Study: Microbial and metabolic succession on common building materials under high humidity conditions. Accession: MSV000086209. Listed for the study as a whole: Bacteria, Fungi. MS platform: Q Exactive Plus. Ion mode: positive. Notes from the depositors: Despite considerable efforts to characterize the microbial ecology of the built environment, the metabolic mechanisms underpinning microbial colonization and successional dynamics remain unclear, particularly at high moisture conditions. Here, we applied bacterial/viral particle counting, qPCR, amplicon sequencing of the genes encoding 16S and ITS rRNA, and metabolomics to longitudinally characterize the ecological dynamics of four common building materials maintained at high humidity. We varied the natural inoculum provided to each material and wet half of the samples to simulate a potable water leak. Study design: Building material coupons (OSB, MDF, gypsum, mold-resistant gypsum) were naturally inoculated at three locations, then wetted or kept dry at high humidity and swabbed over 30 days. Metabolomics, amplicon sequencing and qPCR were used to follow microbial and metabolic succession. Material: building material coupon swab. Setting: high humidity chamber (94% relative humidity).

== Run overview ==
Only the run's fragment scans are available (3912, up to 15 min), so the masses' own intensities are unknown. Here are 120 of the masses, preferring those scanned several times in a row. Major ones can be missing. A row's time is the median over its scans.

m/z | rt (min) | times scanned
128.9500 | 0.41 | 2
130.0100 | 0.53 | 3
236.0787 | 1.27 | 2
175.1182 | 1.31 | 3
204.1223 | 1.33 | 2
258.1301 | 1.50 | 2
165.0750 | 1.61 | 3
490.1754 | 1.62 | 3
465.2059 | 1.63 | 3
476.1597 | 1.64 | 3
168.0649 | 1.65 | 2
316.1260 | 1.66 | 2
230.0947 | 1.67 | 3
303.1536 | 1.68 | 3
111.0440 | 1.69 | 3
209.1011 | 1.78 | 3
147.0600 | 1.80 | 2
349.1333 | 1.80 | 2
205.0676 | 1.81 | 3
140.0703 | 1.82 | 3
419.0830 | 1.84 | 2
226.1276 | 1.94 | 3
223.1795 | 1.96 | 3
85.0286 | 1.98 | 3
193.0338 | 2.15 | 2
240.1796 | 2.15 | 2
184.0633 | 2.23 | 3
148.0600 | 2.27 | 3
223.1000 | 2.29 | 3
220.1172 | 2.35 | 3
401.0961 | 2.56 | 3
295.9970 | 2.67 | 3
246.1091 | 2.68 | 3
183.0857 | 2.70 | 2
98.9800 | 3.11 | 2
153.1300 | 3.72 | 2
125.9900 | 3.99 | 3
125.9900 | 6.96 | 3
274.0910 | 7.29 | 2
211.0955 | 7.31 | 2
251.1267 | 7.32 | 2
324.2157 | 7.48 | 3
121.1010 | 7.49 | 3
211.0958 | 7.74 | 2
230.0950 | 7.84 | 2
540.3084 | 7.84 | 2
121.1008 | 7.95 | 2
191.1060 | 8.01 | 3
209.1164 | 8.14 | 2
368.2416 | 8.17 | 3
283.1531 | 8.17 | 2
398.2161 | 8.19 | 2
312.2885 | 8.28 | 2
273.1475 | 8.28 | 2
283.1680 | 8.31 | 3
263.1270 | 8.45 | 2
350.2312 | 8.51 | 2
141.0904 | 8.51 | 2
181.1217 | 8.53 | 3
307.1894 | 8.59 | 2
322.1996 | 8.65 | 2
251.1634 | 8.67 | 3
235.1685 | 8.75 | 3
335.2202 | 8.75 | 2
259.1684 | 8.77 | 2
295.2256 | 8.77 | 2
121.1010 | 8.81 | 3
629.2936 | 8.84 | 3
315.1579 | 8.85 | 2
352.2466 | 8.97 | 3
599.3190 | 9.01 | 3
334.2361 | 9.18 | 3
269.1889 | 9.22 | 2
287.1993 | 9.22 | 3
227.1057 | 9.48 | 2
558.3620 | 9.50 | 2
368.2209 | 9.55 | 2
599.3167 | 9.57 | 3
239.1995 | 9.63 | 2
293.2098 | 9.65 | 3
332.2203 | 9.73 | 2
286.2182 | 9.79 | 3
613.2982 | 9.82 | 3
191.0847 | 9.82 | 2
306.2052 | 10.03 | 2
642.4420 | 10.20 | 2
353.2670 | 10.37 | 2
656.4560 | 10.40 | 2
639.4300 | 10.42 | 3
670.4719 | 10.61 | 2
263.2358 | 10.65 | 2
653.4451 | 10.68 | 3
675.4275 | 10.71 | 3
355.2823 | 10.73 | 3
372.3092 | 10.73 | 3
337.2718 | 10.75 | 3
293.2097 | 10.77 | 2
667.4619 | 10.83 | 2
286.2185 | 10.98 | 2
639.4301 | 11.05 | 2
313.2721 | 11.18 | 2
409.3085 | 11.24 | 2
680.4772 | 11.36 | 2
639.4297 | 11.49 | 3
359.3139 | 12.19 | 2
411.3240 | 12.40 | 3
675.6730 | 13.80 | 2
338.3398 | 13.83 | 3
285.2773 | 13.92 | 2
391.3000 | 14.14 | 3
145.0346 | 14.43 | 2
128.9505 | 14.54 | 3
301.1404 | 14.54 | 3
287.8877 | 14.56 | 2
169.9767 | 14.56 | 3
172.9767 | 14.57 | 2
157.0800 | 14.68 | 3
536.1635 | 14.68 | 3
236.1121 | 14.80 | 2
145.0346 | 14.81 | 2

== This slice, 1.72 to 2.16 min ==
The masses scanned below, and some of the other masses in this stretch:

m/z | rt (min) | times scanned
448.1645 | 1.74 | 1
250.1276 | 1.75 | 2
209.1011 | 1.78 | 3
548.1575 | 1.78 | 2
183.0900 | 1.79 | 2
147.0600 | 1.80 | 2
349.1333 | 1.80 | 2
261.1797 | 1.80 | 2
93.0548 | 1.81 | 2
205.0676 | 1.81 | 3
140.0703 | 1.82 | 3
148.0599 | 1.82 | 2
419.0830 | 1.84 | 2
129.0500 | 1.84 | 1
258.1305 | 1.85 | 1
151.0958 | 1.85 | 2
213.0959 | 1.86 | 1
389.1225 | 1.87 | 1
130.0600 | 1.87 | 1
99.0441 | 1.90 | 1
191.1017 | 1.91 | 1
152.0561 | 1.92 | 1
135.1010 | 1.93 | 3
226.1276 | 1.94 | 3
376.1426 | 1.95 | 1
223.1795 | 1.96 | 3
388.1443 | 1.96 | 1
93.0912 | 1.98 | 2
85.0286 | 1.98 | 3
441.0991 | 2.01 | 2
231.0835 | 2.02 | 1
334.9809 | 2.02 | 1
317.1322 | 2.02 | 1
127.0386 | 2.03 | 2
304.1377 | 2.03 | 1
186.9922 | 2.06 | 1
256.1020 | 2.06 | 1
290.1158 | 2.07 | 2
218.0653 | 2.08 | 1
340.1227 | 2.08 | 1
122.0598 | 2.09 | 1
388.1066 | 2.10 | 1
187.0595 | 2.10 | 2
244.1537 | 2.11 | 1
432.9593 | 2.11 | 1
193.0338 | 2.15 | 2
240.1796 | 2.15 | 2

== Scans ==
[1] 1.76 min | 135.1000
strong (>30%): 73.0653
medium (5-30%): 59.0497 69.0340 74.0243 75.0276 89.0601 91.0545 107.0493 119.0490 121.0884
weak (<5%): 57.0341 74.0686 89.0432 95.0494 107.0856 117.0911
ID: Ion C6H15O3+, likely [M+H]+ of C6H14O3; structure open. Class: Organooxygen compounds.
Peaks:
59.0497 C3H7O+
69.0340 C4H5O+
73.0653 C4H9O+
89.0601 C4H9O2+
Candidates for C6H14O3 [M+H]+, with the chance of each:
2-(2-Ethoxyethoxy)ethanol, CCOCCOCCO: 0.33
other: 0.67

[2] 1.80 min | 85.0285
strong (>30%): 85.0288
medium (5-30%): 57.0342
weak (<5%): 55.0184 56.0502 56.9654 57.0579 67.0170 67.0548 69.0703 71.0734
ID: Ion formula probably C4H5O2+. Possibly formed in the source.
Peaks:
55.0184 C3H3O+
57.0342 C3H5O+
67.0170 C4H3O+
85.0288 C4H5O2+ (precursor)

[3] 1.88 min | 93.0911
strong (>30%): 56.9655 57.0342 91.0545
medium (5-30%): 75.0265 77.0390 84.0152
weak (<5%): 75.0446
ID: No formula scored well. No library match.

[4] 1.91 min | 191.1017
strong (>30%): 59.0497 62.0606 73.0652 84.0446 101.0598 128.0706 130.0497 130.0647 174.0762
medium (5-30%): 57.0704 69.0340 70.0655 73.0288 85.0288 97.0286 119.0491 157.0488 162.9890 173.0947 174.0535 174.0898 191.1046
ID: Ion C7H15N2O4+, likely [M+H]+ of C7H14N2O4; structure open.
Peaks:
57.0704 C4H9+
59.0497 C3H7O+
62.0606 C2H8NO+
69.0340 C4H5O+
70.0655 C4H8N+
73.0288 C3H5O2+
73.0652 C4H9O+
84.0446 C4H6NO+
85.0288 C4H5O2+
97.0286 C5H5O2+
101.0598 C5H9O2+
128.0706 C6H10NO2+
130.0497 C5H8NO3+
174.0762 C7H12NO4+
191.1046 C7H15N2O4+ (precursor)
Candidates for C7H14N2O4 [M+H]+, with the chance of each:
2-amino-5-(2-aminoethoxy)-5-oxopentanoic acid, NCCOC(=O)CCC(N)C(=O)O: 0.20
n5-(2-hydroxyethyl)-l-glutamine, NC(CCC(=O)NCCO)C(=O)O: 0.17
other: 0.63

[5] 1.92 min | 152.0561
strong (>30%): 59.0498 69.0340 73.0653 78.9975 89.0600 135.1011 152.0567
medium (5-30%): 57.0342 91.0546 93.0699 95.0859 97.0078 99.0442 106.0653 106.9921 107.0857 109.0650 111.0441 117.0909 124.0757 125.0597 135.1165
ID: Ion formula probably C5H6N5O+. Much of the strong signal is not assigned to this ion.

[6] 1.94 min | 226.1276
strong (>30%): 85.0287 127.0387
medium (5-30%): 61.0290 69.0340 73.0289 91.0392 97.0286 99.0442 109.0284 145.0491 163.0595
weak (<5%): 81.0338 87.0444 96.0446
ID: Tentatively Eleutheroside C, CCOC1OC(CO)C(O)C(O)C1O or a related isomer (C8H16O6, [M+NH4]+). Class: Organooxygen compounds.
Peaks:
61.0290 C2H5O2+
69.0340 C4H5O+
73.0289 C3H5O2+
81.0338 C5H5O+
85.0287 C4H5O2+
91.0392 C3H7O3+
97.0286 C5H5O2+
99.0442 C5H7O2+
109.0284 C6H5O2+
127.0387 C6H7O3+
145.0491 C6H9O4+
163.0595 C6H11O5+

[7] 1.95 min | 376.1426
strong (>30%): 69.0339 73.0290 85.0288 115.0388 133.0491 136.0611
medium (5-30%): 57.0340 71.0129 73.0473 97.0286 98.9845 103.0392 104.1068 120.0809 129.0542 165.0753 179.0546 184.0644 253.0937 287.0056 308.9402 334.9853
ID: Composition C12H26NO12+; not identified further.
Peaks:
57.0340 C3H5O+
69.0339 C4H5O+
71.0129 C3H3O2+
73.0290 C3H5O2+
85.0288 C4H5O2+
97.0286 C5H5O2+
103.0392 C4H7O3+
115.0388 C5H7O3+
129.0542 C6H9O3+
133.0491 C5H9O4+
165.0753 C6H13O5+
179.0546 C6H11O6+

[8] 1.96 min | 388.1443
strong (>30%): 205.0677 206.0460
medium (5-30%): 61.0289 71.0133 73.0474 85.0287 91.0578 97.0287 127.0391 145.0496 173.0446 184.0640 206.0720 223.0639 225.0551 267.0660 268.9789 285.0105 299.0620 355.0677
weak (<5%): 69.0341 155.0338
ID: Ion formula probably C13H26NO12+. A better scan would help confirm this. Much of the strong signal is not assigned to this ion.

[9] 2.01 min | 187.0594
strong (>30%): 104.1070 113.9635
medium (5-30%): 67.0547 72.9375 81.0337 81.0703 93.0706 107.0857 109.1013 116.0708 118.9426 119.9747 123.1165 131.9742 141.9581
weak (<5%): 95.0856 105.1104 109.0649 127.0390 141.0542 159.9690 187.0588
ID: Ion formula probably C8H11O5+. A better scan would help confirm this. Much of the strong signal is not assigned to this ion.

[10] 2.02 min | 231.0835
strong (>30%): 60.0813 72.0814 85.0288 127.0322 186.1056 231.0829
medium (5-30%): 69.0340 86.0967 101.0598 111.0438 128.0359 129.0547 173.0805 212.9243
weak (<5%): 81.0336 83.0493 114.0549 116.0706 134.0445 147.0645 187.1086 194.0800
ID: By mass alone: 101.0598 C5H9O2+, 69.0340 C4H5O+. No formula scored well. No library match.

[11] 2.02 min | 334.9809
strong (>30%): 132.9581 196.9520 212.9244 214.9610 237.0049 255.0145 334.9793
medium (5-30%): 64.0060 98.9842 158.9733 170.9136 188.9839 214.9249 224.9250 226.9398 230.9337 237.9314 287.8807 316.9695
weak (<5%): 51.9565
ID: Reads as inorganic or metal-containing ion.

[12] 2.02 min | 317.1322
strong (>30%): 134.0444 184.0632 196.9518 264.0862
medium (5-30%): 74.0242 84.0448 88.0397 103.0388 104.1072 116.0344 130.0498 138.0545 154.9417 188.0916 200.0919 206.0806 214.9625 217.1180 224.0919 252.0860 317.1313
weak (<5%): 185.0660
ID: Ion C13H21N2O7+, likely [M+H]+ of C13H20N2O7; structure open. A better scan would help confirm this.
Peaks:
74.0242 C2H4NO2+
84.0448 C4H6NO+
88.0397 C3H6NO2+
103.0388 C4H7O3+
104.1072 C5H14NO+
116.0344 C4H6NO3+
130.0498 C5H8NO3+
134.0444 C4H8NO4+
138.0545 C7H8NO2+
184.0632 C11H8N2O+•
188.0916 C8H14NO4+
200.0919 C9H14NO4+
206.0806 C11H12NO3+
217.1180 C9H17N2O4+
224.0919 C11H14NO4+
252.0860 C12H14NO5+
264.0862 C13H14NO5+
317.1313 C13H21N2O7+ (precursor)
Candidates for C13H20N2O7 [M+H]+, with the chance of each:
COC1=C(NC(CCC(N)=O)C(=O)O)CC(O)(CO)CC1=O: 0.17
other: 0.83

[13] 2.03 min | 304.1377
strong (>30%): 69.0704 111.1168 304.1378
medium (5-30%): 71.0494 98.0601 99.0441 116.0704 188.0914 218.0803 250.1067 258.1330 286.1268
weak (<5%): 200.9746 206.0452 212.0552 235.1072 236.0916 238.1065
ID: Composition C13H22NO7+; not identified further.
Peaks:
69.0704 C5H9+
71.0494 C4H7O+
98.0601 C5H8NO+
99.0441 C5H7O2+
111.1168 C8H15+
116.0704 C5H10NO2+
188.0914 C8H14NO4+
206.0452 C10H8NO4+
218.0803 C12H12NO3+
236.0916 C12H14NO4+
250.1067 C13H16NO4+
258.1330 C12H20NO5+
304.1378 C13H22NO7+ (precursor)

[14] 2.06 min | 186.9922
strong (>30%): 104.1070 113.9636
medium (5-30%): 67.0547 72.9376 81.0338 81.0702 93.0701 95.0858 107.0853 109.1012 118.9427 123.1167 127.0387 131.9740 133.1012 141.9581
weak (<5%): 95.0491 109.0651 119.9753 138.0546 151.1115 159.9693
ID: Reads as inorganic or metal-containing ion.

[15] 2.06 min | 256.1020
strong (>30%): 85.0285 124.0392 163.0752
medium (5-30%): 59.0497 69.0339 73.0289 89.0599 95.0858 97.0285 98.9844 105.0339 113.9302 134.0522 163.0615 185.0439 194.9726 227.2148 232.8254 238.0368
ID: Composition C8H18NO8+; not identified further. A better scan would help confirm this.
Peaks:
59.0497 C3H7O+
69.0339 C4H5O+
73.0289 C3H5O2+
85.0285 C4H5O2+
89.0599 C4H9O2+
95.0858 C7H11+
97.0285 C5H5O2+
105.0339 C7H5O+
185.0439 C8H9O5+

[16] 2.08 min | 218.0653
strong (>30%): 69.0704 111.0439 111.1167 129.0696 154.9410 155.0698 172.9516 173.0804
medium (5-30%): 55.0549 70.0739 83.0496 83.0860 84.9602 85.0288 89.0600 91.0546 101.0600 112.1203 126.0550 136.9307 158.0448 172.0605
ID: Ion formula probably C8H12NO6+.

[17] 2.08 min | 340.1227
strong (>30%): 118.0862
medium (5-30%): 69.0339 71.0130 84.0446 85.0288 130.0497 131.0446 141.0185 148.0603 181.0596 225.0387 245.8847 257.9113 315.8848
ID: Ion formula probably C12H22NO10+. A better scan would help confirm this.
Peaks:
69.0339 C4H5O+
71.0130 C3H3O2+
85.0288 C4H5O2+
141.0185 C6H5O4+
225.0387 C10H9O6+

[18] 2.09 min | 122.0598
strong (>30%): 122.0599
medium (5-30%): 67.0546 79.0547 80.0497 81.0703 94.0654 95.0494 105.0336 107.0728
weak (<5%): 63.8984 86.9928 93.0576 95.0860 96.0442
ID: Composition C7H8NO+; not identified further.
Peaks:
67.0546 C5H7+
79.0547 C6H7+
80.0497 C5H6N+
94.0654 C6H8N+
95.0494 C6H7O+
96.0442 C5H6NO+
105.0336 C7H5O+
122.0599 C7H8NO+ (precursor)
Candidates for C7H9NO2 [M+H-H2O]+, with the chance of each:
Gabaculine, NC1C=CC=C(C(=O)O)C1: 0.22
4-[amino(hydroxy)methyl]phenol, NC(O)c1ccc(O)cc1: 0.06
3,4-Dihydroxybenzylamine, NCc1ccc(O)c(O)c1: 0.03
other: 0.69

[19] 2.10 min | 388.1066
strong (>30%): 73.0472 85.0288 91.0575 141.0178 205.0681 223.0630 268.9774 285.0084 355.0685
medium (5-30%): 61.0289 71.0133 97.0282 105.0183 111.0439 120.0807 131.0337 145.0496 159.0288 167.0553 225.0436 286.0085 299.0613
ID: By mass alone: 159.0288 C6H7O5+, 145.0496 C6H9O4+, 120.0807 C8H10N+, 111.0439 C6H7O2+, 105.0183 C3H5O4+, 97.0282 C5H5O2+, 85.0288 C4H5O2+, 71.0133 C3H3O2+, 61.0289 C2H5O2+. No formula scored well. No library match.

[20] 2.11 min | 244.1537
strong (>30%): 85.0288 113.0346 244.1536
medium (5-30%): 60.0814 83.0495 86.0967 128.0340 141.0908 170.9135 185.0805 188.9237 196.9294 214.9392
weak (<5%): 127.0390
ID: Level 3: CAR 5:1 | C12H21NO4 | [M+H]+. Double-bond position and branching are not determined.
Peaks:
60.0814 C3H10N+
83.0495 C5H7O+
85.0288 C4H5O2+
86.0967 C5H12N+
128.0340 C5H6NO3+
141.0908 C8H13O2+
185.0805 C9H13O4+
244.1536 C12H22NO4+ (precursor)

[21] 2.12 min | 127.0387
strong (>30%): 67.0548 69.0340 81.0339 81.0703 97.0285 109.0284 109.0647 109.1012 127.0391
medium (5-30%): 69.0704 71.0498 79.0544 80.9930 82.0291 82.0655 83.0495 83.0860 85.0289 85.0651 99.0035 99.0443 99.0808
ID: Composition C6H7O3+; not identified further. Possibly formed in the source.
Peaks:
69.0340 C4H5O+
71.0498 C4H7O+
81.0339 C5H5O+
83.0495 C5H7O+
85.0289 C4H5O2+
97.0285 C5H5O2+
99.0443 C5H7O2+
109.0284 C6H5O2+
127.0391 C6H7O3+ (precursor)

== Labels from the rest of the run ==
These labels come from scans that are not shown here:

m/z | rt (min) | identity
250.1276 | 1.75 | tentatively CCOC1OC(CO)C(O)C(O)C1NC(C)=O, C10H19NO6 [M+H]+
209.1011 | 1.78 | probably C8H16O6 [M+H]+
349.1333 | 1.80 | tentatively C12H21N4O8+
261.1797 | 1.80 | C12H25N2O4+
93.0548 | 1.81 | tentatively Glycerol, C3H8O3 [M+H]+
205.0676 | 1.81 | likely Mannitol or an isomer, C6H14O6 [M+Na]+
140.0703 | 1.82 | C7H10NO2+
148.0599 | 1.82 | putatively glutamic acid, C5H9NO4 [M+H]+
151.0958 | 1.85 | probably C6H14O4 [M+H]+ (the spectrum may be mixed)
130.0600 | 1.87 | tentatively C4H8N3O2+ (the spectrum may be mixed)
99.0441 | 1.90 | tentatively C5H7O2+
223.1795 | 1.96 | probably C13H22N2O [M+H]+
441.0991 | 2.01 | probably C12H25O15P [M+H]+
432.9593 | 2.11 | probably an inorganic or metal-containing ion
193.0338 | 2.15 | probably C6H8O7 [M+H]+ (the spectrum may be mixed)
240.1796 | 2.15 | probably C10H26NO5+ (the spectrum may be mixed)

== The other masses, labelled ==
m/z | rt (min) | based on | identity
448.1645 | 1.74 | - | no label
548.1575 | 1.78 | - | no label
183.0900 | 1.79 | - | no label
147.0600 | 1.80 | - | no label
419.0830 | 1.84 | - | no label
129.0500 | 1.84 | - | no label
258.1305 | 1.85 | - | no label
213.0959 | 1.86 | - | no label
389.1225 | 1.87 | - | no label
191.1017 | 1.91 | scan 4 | probably C7H14N2O4 [M+H]+
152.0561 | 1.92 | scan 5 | tentatively C5H6N5O+ (the spectrum may be mixed)
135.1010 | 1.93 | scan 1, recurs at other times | probably C6H14O3 [M+H]+ (perhaps background, or a peak's tail)
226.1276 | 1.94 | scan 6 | tentatively Eleutheroside C or an isomer, C8H16O6 [M+NH4]+
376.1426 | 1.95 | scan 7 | C12H26NO12+
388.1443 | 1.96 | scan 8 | tentatively C13H26NO12+ (the spectrum may be mixed)
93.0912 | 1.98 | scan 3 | no label
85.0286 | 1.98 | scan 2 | tentatively C4H5O2+
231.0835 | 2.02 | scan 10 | no label
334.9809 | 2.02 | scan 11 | probably an inorganic or metal-containing ion
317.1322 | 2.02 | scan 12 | probably C13H20N2O7 [M+H]+
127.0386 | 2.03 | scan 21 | C6H7O3+
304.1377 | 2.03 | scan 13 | C13H22NO7+
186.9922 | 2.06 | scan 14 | probably an inorganic or metal-containing ion
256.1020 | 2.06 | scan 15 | probably C8H18NO8+
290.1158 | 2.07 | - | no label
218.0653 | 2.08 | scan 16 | tentatively C8H12NO6+
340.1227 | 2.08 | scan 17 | tentatively C12H22NO10+
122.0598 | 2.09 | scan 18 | C7H8NO+
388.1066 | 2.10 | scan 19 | no label
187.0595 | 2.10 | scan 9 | tentatively C8H11O5+ (the spectrum may be mixed)
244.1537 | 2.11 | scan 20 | CAR 5:1, C12H21NO4 [M+H]+